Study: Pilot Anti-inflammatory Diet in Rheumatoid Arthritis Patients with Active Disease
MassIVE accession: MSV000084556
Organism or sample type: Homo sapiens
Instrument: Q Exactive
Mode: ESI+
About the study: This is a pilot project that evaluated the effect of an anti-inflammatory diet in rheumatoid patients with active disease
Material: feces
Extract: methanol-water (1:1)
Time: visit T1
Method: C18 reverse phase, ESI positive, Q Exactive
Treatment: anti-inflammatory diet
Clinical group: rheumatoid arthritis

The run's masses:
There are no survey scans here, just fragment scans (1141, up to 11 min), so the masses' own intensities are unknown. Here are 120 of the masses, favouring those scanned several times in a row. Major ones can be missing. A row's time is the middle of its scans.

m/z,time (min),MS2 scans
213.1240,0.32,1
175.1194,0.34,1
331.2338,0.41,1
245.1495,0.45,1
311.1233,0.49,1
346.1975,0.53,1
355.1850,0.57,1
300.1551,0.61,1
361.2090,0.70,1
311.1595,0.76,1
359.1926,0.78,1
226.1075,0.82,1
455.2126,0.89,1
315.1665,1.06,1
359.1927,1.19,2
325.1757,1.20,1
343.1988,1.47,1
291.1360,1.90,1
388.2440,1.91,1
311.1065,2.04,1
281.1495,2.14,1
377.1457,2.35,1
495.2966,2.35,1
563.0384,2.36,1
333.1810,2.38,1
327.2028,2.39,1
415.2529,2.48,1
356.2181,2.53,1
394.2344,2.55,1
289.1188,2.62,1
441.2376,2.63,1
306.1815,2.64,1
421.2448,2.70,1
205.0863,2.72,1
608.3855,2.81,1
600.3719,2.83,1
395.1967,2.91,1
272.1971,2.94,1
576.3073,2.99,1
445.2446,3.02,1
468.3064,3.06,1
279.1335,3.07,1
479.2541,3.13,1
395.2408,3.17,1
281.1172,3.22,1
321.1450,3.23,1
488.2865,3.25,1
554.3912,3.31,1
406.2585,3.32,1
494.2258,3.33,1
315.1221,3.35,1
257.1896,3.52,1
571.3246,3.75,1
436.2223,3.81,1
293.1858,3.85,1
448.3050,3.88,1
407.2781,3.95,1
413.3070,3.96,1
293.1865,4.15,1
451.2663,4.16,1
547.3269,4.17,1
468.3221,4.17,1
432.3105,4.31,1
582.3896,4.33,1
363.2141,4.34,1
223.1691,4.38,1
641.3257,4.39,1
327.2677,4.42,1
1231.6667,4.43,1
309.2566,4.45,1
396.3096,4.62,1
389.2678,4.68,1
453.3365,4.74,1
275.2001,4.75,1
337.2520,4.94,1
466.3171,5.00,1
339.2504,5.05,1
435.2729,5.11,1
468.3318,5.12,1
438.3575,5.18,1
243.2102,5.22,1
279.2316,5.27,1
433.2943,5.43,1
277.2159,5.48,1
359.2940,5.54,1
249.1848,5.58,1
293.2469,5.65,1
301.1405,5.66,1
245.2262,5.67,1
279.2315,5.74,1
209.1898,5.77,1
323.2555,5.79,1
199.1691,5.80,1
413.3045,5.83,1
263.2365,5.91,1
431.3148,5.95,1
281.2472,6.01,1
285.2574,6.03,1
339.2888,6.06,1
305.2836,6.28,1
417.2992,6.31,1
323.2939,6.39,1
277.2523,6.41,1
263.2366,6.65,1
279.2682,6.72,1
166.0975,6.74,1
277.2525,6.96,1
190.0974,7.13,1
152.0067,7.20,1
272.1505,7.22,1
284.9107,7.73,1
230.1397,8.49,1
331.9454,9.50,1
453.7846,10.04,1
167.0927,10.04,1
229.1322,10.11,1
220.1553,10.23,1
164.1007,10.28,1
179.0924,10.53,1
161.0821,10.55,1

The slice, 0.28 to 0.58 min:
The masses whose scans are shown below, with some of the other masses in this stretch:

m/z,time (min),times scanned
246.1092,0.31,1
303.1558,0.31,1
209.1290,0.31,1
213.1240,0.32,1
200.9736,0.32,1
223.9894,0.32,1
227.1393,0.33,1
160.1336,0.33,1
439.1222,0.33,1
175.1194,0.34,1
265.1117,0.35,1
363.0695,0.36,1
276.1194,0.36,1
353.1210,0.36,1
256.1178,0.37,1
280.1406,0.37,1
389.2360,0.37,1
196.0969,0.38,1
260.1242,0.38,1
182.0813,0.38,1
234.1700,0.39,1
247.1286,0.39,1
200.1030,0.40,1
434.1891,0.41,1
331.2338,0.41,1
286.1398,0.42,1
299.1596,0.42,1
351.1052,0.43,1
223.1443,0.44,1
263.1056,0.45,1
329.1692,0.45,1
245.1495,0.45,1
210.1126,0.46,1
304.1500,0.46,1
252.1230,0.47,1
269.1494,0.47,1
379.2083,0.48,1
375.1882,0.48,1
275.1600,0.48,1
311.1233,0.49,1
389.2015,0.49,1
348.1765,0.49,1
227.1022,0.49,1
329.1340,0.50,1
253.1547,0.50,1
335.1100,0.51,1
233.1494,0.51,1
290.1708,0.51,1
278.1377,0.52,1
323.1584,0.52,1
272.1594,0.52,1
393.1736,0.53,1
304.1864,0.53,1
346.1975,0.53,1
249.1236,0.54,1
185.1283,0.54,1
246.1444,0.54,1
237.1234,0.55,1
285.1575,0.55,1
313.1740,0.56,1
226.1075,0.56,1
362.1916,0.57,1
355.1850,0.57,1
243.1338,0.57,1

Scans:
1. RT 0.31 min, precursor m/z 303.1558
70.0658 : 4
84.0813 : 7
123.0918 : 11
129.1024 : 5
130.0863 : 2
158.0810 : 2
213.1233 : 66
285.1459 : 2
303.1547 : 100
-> Best ion formula, uncertain: C13H23N2O6+. This scan alone may not settle the call.
Ranked candidates for C13H22N2O6 [M+H]+:
Palythinol, COC1=C(NC(C)CO)CC(O)(CO)CC1=NCC(=O)O: 10%
COC1=C(NCCO)CC(O)(CO)CC1=[N+](C)CC(=O)[O-]: 4%
none of these: 86%
Assigned peaks:
303.1547 = precursor
213.1233 = C10H17N2O3+ (C3H6O3 lost)
129.1024 = C6H13N2O+
123.0918 = C7H11N2+
84.0813 = C5H10N+
70.0658 = C4H8N+

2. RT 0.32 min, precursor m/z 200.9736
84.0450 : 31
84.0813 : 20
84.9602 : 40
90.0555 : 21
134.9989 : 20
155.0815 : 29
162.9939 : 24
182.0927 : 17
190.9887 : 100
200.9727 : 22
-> No annotation.

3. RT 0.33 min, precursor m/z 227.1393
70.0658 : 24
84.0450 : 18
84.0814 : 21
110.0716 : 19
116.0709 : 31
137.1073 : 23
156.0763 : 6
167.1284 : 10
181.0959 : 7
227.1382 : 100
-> C11H19N2O3+; most likely C11H18N2O3 as [M+H]+. No structure assigned. This scan alone may not settle the call.
Assigned peaks:
227.1382 = precursor
137.1073 = C8H13N2+ (C3H6O3 lost)
116.0709 = C5H10NO2+
84.0814 = C5H10N+
84.0450 = C4H6NO+
70.0658 = C4H8N+

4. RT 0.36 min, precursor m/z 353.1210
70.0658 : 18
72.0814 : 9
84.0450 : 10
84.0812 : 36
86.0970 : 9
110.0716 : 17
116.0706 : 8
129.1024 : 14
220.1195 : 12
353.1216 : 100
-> Small ions: 129.1024 C6H13N2O+, 116.0706 C5H10NO2+, 110.0716 C5H8N3+, 86.0970 C5H12N+, 84.0812 C5H10N+, 84.0450 C4H6NO+, 72.0814 C4H10N+, 70.0658 C4H8N+.

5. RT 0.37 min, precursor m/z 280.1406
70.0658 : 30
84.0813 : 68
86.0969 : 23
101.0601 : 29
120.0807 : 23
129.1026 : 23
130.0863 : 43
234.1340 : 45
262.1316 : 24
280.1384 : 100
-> Mass differences fit H2O to 262.1316. Small ions: 130.0863 C6H12NO2+, 129.1026 C6H13N2O+, 120.0807 C8H10N+, 101.0601 C5H9O2+, 86.0969 C5H12N+, 84.0813 C5H10N+, 70.0658 C4H8N+.

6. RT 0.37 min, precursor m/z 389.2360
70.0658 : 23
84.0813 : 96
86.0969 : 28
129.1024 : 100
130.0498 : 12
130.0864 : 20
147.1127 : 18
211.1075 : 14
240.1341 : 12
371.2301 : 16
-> Small ions: 147.1127 C6H15N2O2+, 130.0864 C6H12NO2+, 130.0498 C5H8NO3+, 129.1024 C6H13N2O+, 86.0969 C5H12N+, 84.0813 C5H10N+, 70.0658 C4H8N+.

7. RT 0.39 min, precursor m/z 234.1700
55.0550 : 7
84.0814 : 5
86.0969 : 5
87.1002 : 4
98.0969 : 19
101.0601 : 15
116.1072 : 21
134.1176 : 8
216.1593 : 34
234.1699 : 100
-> C11H24NO4+; most likely C11H23NO4 as [M+H]+. No structure assigned.
Ranked candidates for C11H23NO4 [M+H]+:
CC(O)CN(CCCCC(=O)O)CC(C)O (in silico): 11%
none of these: 89%
Assigned peaks:
234.1699 = precursor
216.1593 = C11H22NO3+ (H2O lost)
134.1176 = C6H16NO2+
116.1072 = C6H14NO+
101.0601 = C5H9O2+
98.0969 = C6H12N+
86.0969 = C5H12N+
84.0814 = C5H10N+
55.0550 = C4H7+

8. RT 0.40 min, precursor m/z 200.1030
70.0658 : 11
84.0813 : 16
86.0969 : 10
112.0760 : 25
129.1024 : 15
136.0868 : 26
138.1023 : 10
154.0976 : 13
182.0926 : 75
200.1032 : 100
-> Best ion formula, uncertain: C8H14N3O3+.
Assigned peaks:
200.1032 = precursor
182.0926 = C8H12N3O2+ (H2O lost)
154.0976 = C7H12N3O+ (CH2O2 lost)
138.1023 = C7H12N3+ (CH2O3 lost)
136.0868 = C7H10N3+ (CH2O2 + H2O lost)
129.1024 = C6H13N2O+ (C2HNO2 lost)
112.0760 = C6H10NO+ (C2H4N2O2 lost)
86.0969 = C5H12N+
84.0813 = C5H10N+
70.0658 = C4H8N+

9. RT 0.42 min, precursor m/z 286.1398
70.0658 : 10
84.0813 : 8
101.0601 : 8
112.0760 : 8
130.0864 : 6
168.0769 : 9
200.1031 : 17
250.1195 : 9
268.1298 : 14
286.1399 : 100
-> Best ion formula, uncertain: C12H20N3O5+.
Assigned peaks:
286.1399 = precursor
268.1298 = C12H18N3O4+ (H2O lost)
250.1195 = C12H16N3O3+ (2 H2O lost)
200.1031 = C8H14N3O3+ (C4H6O2 lost)
168.0769 = C7H10N3O2+
130.0864 = C6H12NO2+
112.0760 = C6H10NO+
101.0601 = C5H9O2+
84.0813 = C5H10N+
70.0658 = C4H8N+

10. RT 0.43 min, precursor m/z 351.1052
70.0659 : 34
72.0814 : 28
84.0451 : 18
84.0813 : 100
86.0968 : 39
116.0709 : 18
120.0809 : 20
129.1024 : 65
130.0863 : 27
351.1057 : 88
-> Small ions: 130.0863 C6H12NO2+, 129.1024 C6H13N2O+, 120.0809 C8H10N+, 116.0709 C5H10NO2+, 86.0968 C5H12N+, 84.0813 C5H10N+, 84.0451 C4H6NO+, 72.0814 C4H10N+, 70.0659 C4H8N+.

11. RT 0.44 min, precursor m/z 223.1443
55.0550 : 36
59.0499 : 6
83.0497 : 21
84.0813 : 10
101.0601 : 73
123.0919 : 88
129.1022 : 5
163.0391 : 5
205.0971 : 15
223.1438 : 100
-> Best ion formula, uncertain: C12H19N2O2+.
Assigned peaks:
223.1438 = precursor
129.1022 = C6H13N2O+ (C6H6O lost)
123.0919 = C7H11N2+
101.0601 = C5H9O2+
84.0813 = C5H10N+
83.0497 = C5H7O+
59.0499 = C3H7O+
55.0550 = C4H7+

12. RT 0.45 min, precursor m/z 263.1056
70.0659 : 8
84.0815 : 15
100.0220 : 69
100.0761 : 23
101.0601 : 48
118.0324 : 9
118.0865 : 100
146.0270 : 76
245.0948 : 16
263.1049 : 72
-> Ion C10H19N2O4S+; neutral C10H18N2O4S, RDBE 3; structure open.
Assigned peaks:
263.1049 = precursor
245.0948 = C10H17N2O3S+ (H2O lost)
146.0270 = C5H8NO2S+
118.0865 = C5H12NO2+
118.0324 = C4H8NOS+
101.0601 = C5H9O2+
100.0761 = C5H10NO+
100.0220 = C4H6NS+
84.0815 = C5H10N+
70.0659 = C4H8N+

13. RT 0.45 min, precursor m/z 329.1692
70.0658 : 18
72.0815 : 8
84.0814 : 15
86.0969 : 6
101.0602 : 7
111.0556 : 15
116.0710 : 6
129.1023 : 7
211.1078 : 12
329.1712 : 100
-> Best ion formula, uncertain: C15H25N2O6+.
Assigned peaks:
329.1712 = precursor
211.1078 = C10H15N2O3+
129.1023 = C6H13N2O+
116.0710 = C5H10NO2+
111.0556 = C5H7N2O+
101.0602 = C5H9O2+
86.0969 = C5H12N+
84.0814 = C5H10N+
72.0815 = C4H10N+
70.0658 = C4H8N+

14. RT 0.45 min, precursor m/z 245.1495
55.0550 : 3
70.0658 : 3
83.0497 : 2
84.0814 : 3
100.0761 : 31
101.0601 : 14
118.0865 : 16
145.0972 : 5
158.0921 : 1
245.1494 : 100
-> Ion formula C11H21N2O4+; adduct and structure open.
Assigned peaks:
245.1494 = precursor
145.0972 = C6H13N2O2+
118.0865 = C5H12NO2+
101.0601 = C5H9O2+
100.0761 = C5H10NO+
84.0814 = C5H10N+
83.0497 = C5H7O+
70.0658 = C4H8N+
55.0550 = C4H7+

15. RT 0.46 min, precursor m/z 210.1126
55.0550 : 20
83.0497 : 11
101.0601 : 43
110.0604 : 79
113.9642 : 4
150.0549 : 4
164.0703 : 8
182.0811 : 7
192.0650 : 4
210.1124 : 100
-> Ion formula C11H16NO3+; adduct and structure open.
Ranked candidates for C11H15NO3 [M+H]+:
5-(4-methyl-2-oxo-1-pyridinyl)pentanoic acid, Cc1ccn(CCCCC(=O)O)c(=O)c1: 6%
5-(3-methyl-2-oxo-1-pyridinyl)pentanoic acid, Cc1cccn(CCCCC(=O)O)c1=O: 4%
none of these: 90%
Assigned peaks:
210.1124 = precursor
182.0811 = C9H12NO3+ (C2H4 lost)
164.0703 = C9H10NO2+ (C2H6O lost)
150.0549 = C8H8NO2+ (C3H8O lost)
110.0604 = C6H8NO+
101.0601 = C5H9O2+
83.0497 = C5H7O+
55.0550 = C4H7+

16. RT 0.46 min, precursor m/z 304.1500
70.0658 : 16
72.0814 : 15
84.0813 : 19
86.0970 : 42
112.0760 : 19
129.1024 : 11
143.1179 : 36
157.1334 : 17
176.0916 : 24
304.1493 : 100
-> Best ion formula, uncertain: C12H22N3O6+.
Ranked candidates for C12H21N3O6 [M+H]+:
Gly-Ile-Asp, CCC(C)C(NC(=O)CN)C(=O)NC(CC(=O)O)C(=O)O: 19%
Gly-Leu-Asp, CC(C)CC(NC(=O)CN)C(=O)NC(CC(=O)O)C(=O)O: 3%
none of these: 78%
Assigned peaks:
304.1493 = precursor
176.0916 = C7H14NO4+
157.1334 = C8H17N2O+
143.1179 = C7H15N2O+
129.1024 = C6H13N2O+
112.0760 = C6H10NO+
86.0970 = C5H12N+
84.0813 = C5H10N+
72.0814 = C4H10N+
70.0658 = C4H8N+

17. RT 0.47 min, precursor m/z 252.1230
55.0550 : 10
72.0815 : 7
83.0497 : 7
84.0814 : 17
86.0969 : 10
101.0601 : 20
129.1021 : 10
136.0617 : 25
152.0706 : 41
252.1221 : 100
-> Best ion formula, uncertain: C13H18NO4+.
Assigned peaks:
252.1221 = precursor
152.0706 = C8H10NO2+
101.0601 = C5H9O2+
86.0969 = C5H12N+
84.0814 = C5H10N+
83.0497 = C5H7O+
72.0815 = C4H10N+
55.0550 = C4H7+

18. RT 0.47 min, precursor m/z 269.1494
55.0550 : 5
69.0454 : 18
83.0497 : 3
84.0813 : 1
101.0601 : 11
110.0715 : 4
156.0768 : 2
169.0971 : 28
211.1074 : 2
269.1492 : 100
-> Best ion formula, uncertain: C13H21N2O4+. This scan alone may not settle the call.
Assigned peaks:
269.1492 = precursor
211.1074 = C10H15N2O3+ (C3H6O lost)
169.0971 = C8H13N2O2+
101.0601 = C5H9O2+
84.0813 = C5H10N+
83.0497 = C5H7O+
69.0454 = C3H5N2+
55.0550 = C4H7+

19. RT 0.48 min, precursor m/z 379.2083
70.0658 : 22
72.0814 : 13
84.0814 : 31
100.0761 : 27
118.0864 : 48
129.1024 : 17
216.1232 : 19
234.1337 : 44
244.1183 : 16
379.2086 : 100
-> Best ion formula, uncertain: C16H31N2O8+.
Assigned peaks:
379.2086 = precursor
244.1183 = C11H18NO5+
234.1337 = C10H20NO5+
216.1232 = C10H18NO4+
129.1024 = C6H13N2O+
118.0864 = C5H12NO2+
100.0761 = C5H10NO+
84.0814 = C5H10N+
72.0814 = C4H10N+
70.0658 = C4H8N+

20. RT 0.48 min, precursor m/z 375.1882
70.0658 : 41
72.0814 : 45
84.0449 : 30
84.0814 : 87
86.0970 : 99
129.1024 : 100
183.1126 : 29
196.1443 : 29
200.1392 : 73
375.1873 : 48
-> [M+H]+ of C15H26N4O7; a weak lead is Asp-Leu-Gln, CC(C)CC(NC(=O)C(N)CC(=O)O)C(=O)NC(CCC(N)=O)C(=O)O or something close to it.
Assigned peaks:
375.1873 = precursor
200.1392 = C9H18N3O2+
196.1443 = C10H18N3O+
183.1126 = C9H15N2O2+
129.1024 = C6H13N2O+
86.0970 = C5H12N+
84.0814 = C5H10N+
84.0449 = C4H6NO+
72.0814 = C4H10N+
70.0658 = C4H8N+

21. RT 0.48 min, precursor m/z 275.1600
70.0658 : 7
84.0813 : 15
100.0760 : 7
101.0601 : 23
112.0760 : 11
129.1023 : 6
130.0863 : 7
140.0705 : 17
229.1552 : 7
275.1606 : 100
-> C12H23N2O5+; most likely C12H22N2O5 as [M+H]+. No structure assigned. Class: Carboxylic acids and derivatives.
Ranked candidates for C12H22N2O5 [M+H]+:
CC(C)C(NCC(=O)NC(C(=O)O)C(C)C)C(=O)O: 19%
none of these: 81%
Assigned peaks:
275.1606 = precursor
229.1552 = C11H21N2O3+ (CH2O2 lost)
140.0705 = C7H10NO2+
130.0863 = C6H12NO2+
129.1023 = C6H13N2O+
112.0760 = C6H10NO+
101.0601 = C5H9O2+
100.0760 = C5H10NO+
84.0813 = C5H10N+
70.0658 = C4H8N+

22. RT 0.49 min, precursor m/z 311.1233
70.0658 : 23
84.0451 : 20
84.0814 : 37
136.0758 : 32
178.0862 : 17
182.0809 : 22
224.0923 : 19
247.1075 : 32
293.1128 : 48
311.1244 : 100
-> Ion formula C14H19N2O6+; adduct and structure open. Class: Carboxylic acids and derivatives.
Assigned peaks:
311.1244 = precursor
293.1128 = C14H17N2O5+ (H2O lost)
247.1075 = C13H15N2O3+ (CH2O2 + H2O lost)
224.0923 = C11H14NO4+ (C3H5NO2 lost)
182.0809 = C9H12NO3+
178.0862 = C10H12NO2+
136.0758 = C8H10NO+
84.0814 = C5H10N+
84.0451 = C4H6NO+
70.0658 = C4H8N+

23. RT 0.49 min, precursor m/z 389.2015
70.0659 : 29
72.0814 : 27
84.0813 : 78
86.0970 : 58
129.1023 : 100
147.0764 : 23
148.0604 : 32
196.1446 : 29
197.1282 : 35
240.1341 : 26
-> Small ions: 147.0764 C5H11N2O3+, 129.1023 C6H13N2O+, 86.0970 C5H12N+, 84.0813 C5H10N+, 72.0814 C4H10N+, 70.0659 C4H8N+. Ranked ion formulas (unconfirmed): C16H29N4O7+ 0.16.

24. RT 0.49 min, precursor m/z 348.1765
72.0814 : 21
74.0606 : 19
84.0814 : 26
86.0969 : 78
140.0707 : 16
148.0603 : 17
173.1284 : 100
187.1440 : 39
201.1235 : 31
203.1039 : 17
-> C14H26N3O7+; most likely C14H25N3O7 as [M+H]+. No structure assigned. Class: Polypeptides.
Ranked candidates for C14H25N3O7 [M+H]+:
Leu-Ser-Glu, CC(C)CC(N)C(=O)NC(CO)C(=O)NC(CCC(=O)O)C(=O)O: 17%
none of these: 83%
Assigned peaks:
203.1039 = C8H15N2O4+
201.1235 = C9H17N2O3+
187.1440 = C9H19N2O2+
173.1284 = C8H17N2O2+
148.0603 = C5H10NO4+
140.0707 = C7H10NO2+
86.0969 = C5H12N+
84.0814 = C5H10N+
74.0606 = C3H8NO+
72.0814 = C4H10N+

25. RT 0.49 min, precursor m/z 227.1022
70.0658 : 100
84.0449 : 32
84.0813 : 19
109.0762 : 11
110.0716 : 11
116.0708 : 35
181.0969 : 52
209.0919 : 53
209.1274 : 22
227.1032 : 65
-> Likely Cyclo(Pro-Glu), O=C(O)CCC1NC(=O)C2CCCN2C1=O or a close isomer (C10H14N2O4, [M+H]+). Class: Carboxylic acids and derivatives.
Assigned peaks:
227.1032 = precursor
209.0919 = C10H13N2O3+ (H2O lost)
181.0969 = C9H13N2O2+ (CH2O2 lost)
116.0708 = C5H10NO2+
109.0762 = C6H9N2+
84.0813 = C5H10N+
84.0449 = C4H6NO+
70.0658 = C4H8N+

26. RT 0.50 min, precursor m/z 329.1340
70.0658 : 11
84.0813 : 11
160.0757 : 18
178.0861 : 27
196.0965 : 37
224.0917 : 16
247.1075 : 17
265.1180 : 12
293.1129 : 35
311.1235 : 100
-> C14H21N2O7+; most likely C14H20N2O7 as [M+H]+. No structure assigned.
Assigned peaks:
311.1235 = C14H19N2O6+ (H2O lost)
293.1129 = C14H17N2O5+ (2 H2O lost)
265.1180 = C13H17N2O4+ (CH2O2 + H2O lost)
247.1075 = C13H15N2O3+
224.0917 = C11H14NO4+
196.0965 = C10H14NO3+
178.0861 = C10H12NO2+
160.0757 = C10H10NO+
84.0813 = C5H10N+
70.0658 = C4H8N+

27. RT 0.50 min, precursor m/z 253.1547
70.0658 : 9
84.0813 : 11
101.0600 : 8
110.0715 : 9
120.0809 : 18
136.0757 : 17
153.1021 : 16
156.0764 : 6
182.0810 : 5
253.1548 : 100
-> Best ion formula, uncertain: C13H21N2O3+.
Ranked candidates for C13H20N2O3 [M+H]+:
NCCCCNC(Cc1ccc(O)cc1)C(=O)O: 12%
none of these: 88%
Assigned peaks:
253.1548 = precursor
182.0810 = C9H12NO3+ (C4H9N lost)
153.1021 = C8H13N2O+
136.0757 = C8H10NO+
120.0809 = C8H10N+
101.0600 = C5H9O2+
84.0813 = C5H10N+
70.0658 = C4H8N+

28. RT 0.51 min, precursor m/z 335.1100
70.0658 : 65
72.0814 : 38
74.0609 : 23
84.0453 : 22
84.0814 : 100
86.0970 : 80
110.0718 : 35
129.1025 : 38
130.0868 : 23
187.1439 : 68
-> Small ions: 130.0868 C6H12NO2+, 129.1025 C6H13N2O+, 86.0970 C5H12N+, 84.0814 C5H10N+, 74.0609 C3H8NO+, 72.0814 C4H10N+, 70.0658 C4H8N+.

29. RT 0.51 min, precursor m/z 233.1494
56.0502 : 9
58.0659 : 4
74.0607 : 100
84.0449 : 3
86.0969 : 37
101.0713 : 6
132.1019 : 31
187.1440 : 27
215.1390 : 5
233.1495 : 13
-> C10H21N2O4+; most likely C10H20N2O4 as [M+H]+. No structure assigned. Class: Carboxylic acids and derivatives.
Assigned peaks:
233.1495 = precursor
215.1390 = C10H19N2O3+ (H2O lost)
187.1440 = C9H19N2O2+ (CH2O2 lost)
132.1019 = C6H14NO2+
101.0713 = C4H9N2O+
86.0969 = C5H12N+
74.0607 = C3H8NO+
56.0502 = C3H6N+

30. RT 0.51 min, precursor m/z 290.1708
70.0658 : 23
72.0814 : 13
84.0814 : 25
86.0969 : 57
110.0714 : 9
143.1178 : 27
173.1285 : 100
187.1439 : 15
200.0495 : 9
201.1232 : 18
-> C12H24N3O5+; most likely C12H23N3O5 as [M+H]+. No structure assigned.
Ranked candidates for C12H23N3O5 [M+H]+:
Gly-Thr-Ile, CCC(C)C(NC(=O)C(NC(=O)CN)C(C)O)C(=O)O: 8%
Ser-Ala-Ile, CCC(C)C(NC(=O)C(C)NC(=O)C(N)CO)C(=O)O: 4%
Gly-Ile-Thr, CCC(C)C(NC(=O)CN)C(=O)NC(C(=O)O)C(C)O: 4%
none of these: 84%
Assigned peaks:
201.1232 = C9H17N2O3+ (C3H7NO2 lost)
187.1439 = C9H19N2O2+
173.1285 = C8H17N2O2+
143.1178 = C7H15N2O+
110.0714 = C5H8N3+
86.0969 = C5H12N+
84.0814 = C5H10N+
72.0814 = C4H10N+
70.0658 = C4H8N+

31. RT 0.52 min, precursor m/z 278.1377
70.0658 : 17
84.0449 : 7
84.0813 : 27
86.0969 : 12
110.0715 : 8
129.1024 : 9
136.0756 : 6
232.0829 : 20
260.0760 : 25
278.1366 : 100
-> Small ions: 129.1024 C6H13N2O+, 110.0715 C5H8N3+, 86.0969 C5H12N+, 84.0813 C5H10N+, 84.0449 C4H6NO+, 70.0658 C4H8N+.

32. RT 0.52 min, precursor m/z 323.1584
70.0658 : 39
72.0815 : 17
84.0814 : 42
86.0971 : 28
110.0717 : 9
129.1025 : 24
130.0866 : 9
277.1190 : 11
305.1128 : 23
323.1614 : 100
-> Small ions: 130.0866 C6H12NO2+, 129.1025 C6H13N2O+, 86.0971 C5H12N+, 84.0814 C5H10N+, 72.0815 C4H10N+, 70.0658 C4H8N+. Ranked ion formulas (unconfirmed): C16H23N2O5+ 0.36.

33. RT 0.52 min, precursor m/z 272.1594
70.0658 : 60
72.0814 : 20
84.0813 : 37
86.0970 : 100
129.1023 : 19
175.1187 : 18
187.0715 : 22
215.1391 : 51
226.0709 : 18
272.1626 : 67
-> Appears at about the same time as scan 30, and together they fit one molecule, C12H23N3O5, as [M+H]+ there and [M+H-H2O]+ here. Going by this scan only: Ranked ion formulas (unconfirmed): C12H22N3O4+ 0.88. Top candidate: [M+H]+ of C12H21N3O4. Assuming C12H22N3O4+: assigned product ions: 215.1391 C10H19N2O3+, 187.0715 C7H11N2O4+, 129.1023 C6H13N2O+, 86.0970 C5H12N+, 84.0813 C5H10N+, 72.0814 C4H10N+, 70.0658 C4H8N+.

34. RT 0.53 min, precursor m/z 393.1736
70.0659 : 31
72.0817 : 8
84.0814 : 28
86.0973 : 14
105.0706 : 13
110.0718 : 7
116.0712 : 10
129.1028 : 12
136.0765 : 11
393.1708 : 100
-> Small ions: 136.0765 C8H10NO+, 129.1028 C6H13N2O+, 116.0712 C5H10NO2+, 105.0706 C8H9+, 84.0814 C5H10N+, 70.0659 C4H8N+.

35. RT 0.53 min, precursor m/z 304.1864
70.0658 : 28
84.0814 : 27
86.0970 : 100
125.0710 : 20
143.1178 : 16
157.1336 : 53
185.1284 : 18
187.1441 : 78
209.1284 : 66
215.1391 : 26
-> C13H26N3O5+; most likely C13H25N3O5 as [M+H]+. No structure assigned. Class: Polypeptides.
Ranked candidates for C13H25N3O5 [M+H]+:
Ile-Ala-Thr, CCC(C)C(N)C(=O)NC(C)C(=O)NC(C(=O)O)C(C)O: 23%
Leu-Ala-Thr, CC(C)CC(N)C(=O)NC(C)C(=O)NC(C(=O)O)C(C)O: 6%
none of these: 71%
Assigned peaks:
215.1391 = C10H19N2O3+ (C3H7NO2 lost)
209.1284 = C11H17N2O2+
187.1441 = C9H19N2O2+
185.1284 = C9H17N2O2+
157.1336 = C8H17N2O+
143.1178 = C7H15N2O+
125.0710 = C6H9N2O+
86.0970 = C5H12N+
84.0814 = C5H10N+
70.0658 = C4H8N+

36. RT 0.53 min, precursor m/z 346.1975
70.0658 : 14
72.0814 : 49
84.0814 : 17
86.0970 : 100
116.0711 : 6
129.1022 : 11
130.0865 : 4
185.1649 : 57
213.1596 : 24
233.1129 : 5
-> C15H28N3O6+; most likely C15H27N3O6 as [M+H]+. No structure assigned. Class: Polypeptides.
Ranked candidates for C15H27N3O6 [M+H]+:
Val-Leu-Asp, CC(C)CC(NC(=O)C(N)C(C)C)C(=O)NC(CC(=O)O)C(=O)O: 11%
Val-Ile-Asp, CCC(C)C(NC(=O)C(N)C(C)C)C(=O)NC(CC(=O)O)C(=O)O: 5%
Leu-Val-Asp, CC(C)CC(N)C(=O)NC(C(=O)NC(CC(=O)O)C(=O)O)C(C)C: 3%
none of these: 81%
Assigned peaks:
233.1129 = C9H17N2O5+
213.1596 = C11H21N2O2+
185.1649 = C10H21N2O+
130.0865 = C6H12NO2+
129.1022 = C6H13N2O+
116.0711 = C5H10NO2+
86.0970 = C5H12N+
84.0814 = C5H10N+
72.0814 = C4H10N+
70.0658 = C4H8N+

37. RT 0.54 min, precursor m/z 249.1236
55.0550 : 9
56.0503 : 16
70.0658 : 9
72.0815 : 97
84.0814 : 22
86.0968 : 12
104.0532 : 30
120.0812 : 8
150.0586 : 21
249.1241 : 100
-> Best ion formula, uncertain: C13H17N2O3+. Another ion of the same compound would help confirm this.
Assigned peaks:
249.1241 = precursor
120.0812 = C8H10N+
86.0968 = C5H12N+
84.0814 = C5H10N+
72.0815 = C4H10N+
70.0658 = C4H8N+
56.0503 = C3H6N+
55.0550 = C4H7+

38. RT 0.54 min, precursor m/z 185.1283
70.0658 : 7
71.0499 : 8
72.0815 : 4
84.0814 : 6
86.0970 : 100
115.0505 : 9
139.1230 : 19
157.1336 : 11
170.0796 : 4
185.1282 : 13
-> Ion formula C9H17N2O2+; adduct and structure open. Class: Carboxylic acids and derivatives.
Ranked candidates for C9H16N2O2 [M+H]+:
2-(3-cyanopropylamino)-3-methylbutanoic acid, CC(C)C(NCCCC#N)C(=O)O: 15%
none of these: 85%
Assigned peaks:
185.1282 = precursor
157.1336 = C8H17N2O+ (CO lost)
139.1230 = C8H15N2+ (CH2O2 lost)
115.0505 = C4H7N2O2+ (C5H10 lost)
86.0970 = C5H12N+ (C4H5NO2 lost)
84.0814 = C5H10N+
72.0815 = C4H10N+
71.0499 = C4H7O+
70.0658 = C4H8N+

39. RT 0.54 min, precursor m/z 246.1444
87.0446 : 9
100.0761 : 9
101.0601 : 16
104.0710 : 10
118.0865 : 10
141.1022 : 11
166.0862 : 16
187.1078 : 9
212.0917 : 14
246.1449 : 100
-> C10H20N3O4+; most likely C10H19N3O4 as [M+H]+. No structure assigned.
Ranked candidates for C10H19N3O4 [M+H]+:
Asparaginyl-Isoleucine, CCC(C)C(NC(=O)C(N)CC(N)=O)C(=O)O: 6%
Asn-Leu, CC(C)CC(NC(=O)C(N)CC(N)=O)C(=O)O: 5%
none of these: 89%
Assigned peaks:
246.1449 = precursor
187.1078 = C8H15N2O3+ (C2H5NO lost)
166.0862 = C9H12NO2+
141.1022 = C7H13N2O+
118.0865 = C5H12NO2+
104.0710 = C4H10NO2+
101.0601 = C5H9O2+
100.0761 = C5H10NO+
87.0446 = C4H7O2+

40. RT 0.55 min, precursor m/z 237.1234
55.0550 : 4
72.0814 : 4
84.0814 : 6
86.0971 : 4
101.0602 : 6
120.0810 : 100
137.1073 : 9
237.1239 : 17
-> C12H17N2O3+; most likely C12H16N2O3 as [M+H]+. No structure assigned. Class: Carboxylic acids and derivatives.
Assigned peaks:
237.1239 = precursor
137.1073 = C8H13N2+
120.0810 = C8H10N+
101.0602 = C5H9O2+
84.0814 = C5H10N+
55.0550 = C4H7+

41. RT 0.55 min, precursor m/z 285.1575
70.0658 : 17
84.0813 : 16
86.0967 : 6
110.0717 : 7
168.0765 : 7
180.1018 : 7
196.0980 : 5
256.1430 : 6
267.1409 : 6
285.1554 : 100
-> Small ions: 110.0717 C5H8N3+, 86.0967 C5H12N+, 84.0813 C5H10N+, 70.0658 C4H8N+.

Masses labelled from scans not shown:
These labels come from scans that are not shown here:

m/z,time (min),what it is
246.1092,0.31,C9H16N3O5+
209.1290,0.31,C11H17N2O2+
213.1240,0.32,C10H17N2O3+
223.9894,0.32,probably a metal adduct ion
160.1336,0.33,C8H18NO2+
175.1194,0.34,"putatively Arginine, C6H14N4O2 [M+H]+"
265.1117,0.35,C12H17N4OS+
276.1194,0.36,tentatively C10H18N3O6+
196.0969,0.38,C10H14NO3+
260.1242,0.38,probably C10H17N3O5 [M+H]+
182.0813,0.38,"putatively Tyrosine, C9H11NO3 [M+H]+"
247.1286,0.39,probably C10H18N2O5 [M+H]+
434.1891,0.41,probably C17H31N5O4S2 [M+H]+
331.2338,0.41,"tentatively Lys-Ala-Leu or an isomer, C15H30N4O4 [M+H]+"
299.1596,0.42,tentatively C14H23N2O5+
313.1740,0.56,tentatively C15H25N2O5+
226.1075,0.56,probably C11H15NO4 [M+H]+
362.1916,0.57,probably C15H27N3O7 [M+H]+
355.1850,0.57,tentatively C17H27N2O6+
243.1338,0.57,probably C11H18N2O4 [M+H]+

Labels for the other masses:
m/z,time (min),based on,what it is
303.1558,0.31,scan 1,tentatively C13H23N2O6+
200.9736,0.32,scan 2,unknown
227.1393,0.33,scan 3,probably C11H18N2O3 [M+H]+
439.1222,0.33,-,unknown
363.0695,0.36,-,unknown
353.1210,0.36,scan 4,unknown
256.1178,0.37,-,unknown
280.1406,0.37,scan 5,unknown
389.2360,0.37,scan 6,unknown
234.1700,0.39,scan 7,probably C11H23NO4 [M+H]+
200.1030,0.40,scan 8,tentatively C8H14N3O3+
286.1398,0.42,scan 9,tentatively C12H20N3O5+
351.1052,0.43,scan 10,unknown
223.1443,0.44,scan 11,tentatively C12H19N2O2+
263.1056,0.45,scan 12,C10H19N2O4S+
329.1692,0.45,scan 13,tentatively C15H25N2O6+
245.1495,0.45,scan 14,C11H21N2O4+
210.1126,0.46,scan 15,C11H16NO3+
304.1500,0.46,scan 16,tentatively C12H22N3O6+
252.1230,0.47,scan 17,tentatively C13H18NO4+
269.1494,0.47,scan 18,tentatively C13H21N2O4+
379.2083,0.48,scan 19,tentatively C16H31N2O8+
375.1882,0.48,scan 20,"tentatively Asp-Leu-Gln or an isomer, C15H26N4O7 [M+H]+"
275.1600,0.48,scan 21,probably C12H22N2O5 [M+H]+
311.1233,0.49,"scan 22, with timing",probably [M+H-H2O]+ of the molecule that gives 329.1340 (C14H20N2O7)
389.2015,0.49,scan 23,unknown
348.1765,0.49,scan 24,probably C14H25N3O7 [M+H]+
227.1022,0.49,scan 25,"likely Cyclo(Pro-Glu) or an isomer, C10H14N2O4 [M+H]+"
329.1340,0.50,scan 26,probably C14H20N2O7 [M+H]+
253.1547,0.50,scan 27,tentatively C13H21N2O3+
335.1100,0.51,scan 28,unknown
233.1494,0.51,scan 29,probably C10H20N2O4 [M+H]+
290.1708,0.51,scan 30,probably C12H23N3O5 [M+H]+
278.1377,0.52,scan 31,unknown
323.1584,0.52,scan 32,unknown
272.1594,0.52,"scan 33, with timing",probably [M+H-H2O]+ of the molecule that gives 290.1708 (C12H23N3O5)
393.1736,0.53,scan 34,unknown
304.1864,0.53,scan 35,probably C13H25N3O5 [M+H]+
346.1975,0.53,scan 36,probably C15H27N3O6 [M+H]+
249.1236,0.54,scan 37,tentatively C13H17N2O3+
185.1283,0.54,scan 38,C9H17N2O2+
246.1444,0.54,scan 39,probably C10H19N3O4 [M+H]+
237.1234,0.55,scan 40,probably C12H16N2O3 [M+H]+
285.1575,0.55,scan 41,unknown

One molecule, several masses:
- At 0.50 min, 2 masses probably come from one molecule, C14H20N2O7: 329.1340 [M+H]+ and 311.1233 [M+H-H2O]+.
- At 0.51 min, 2 masses probably come from one molecule, C12H23N3O5: 290.1708 [M+H]+ and 272.1594 [M+H-H2O]+.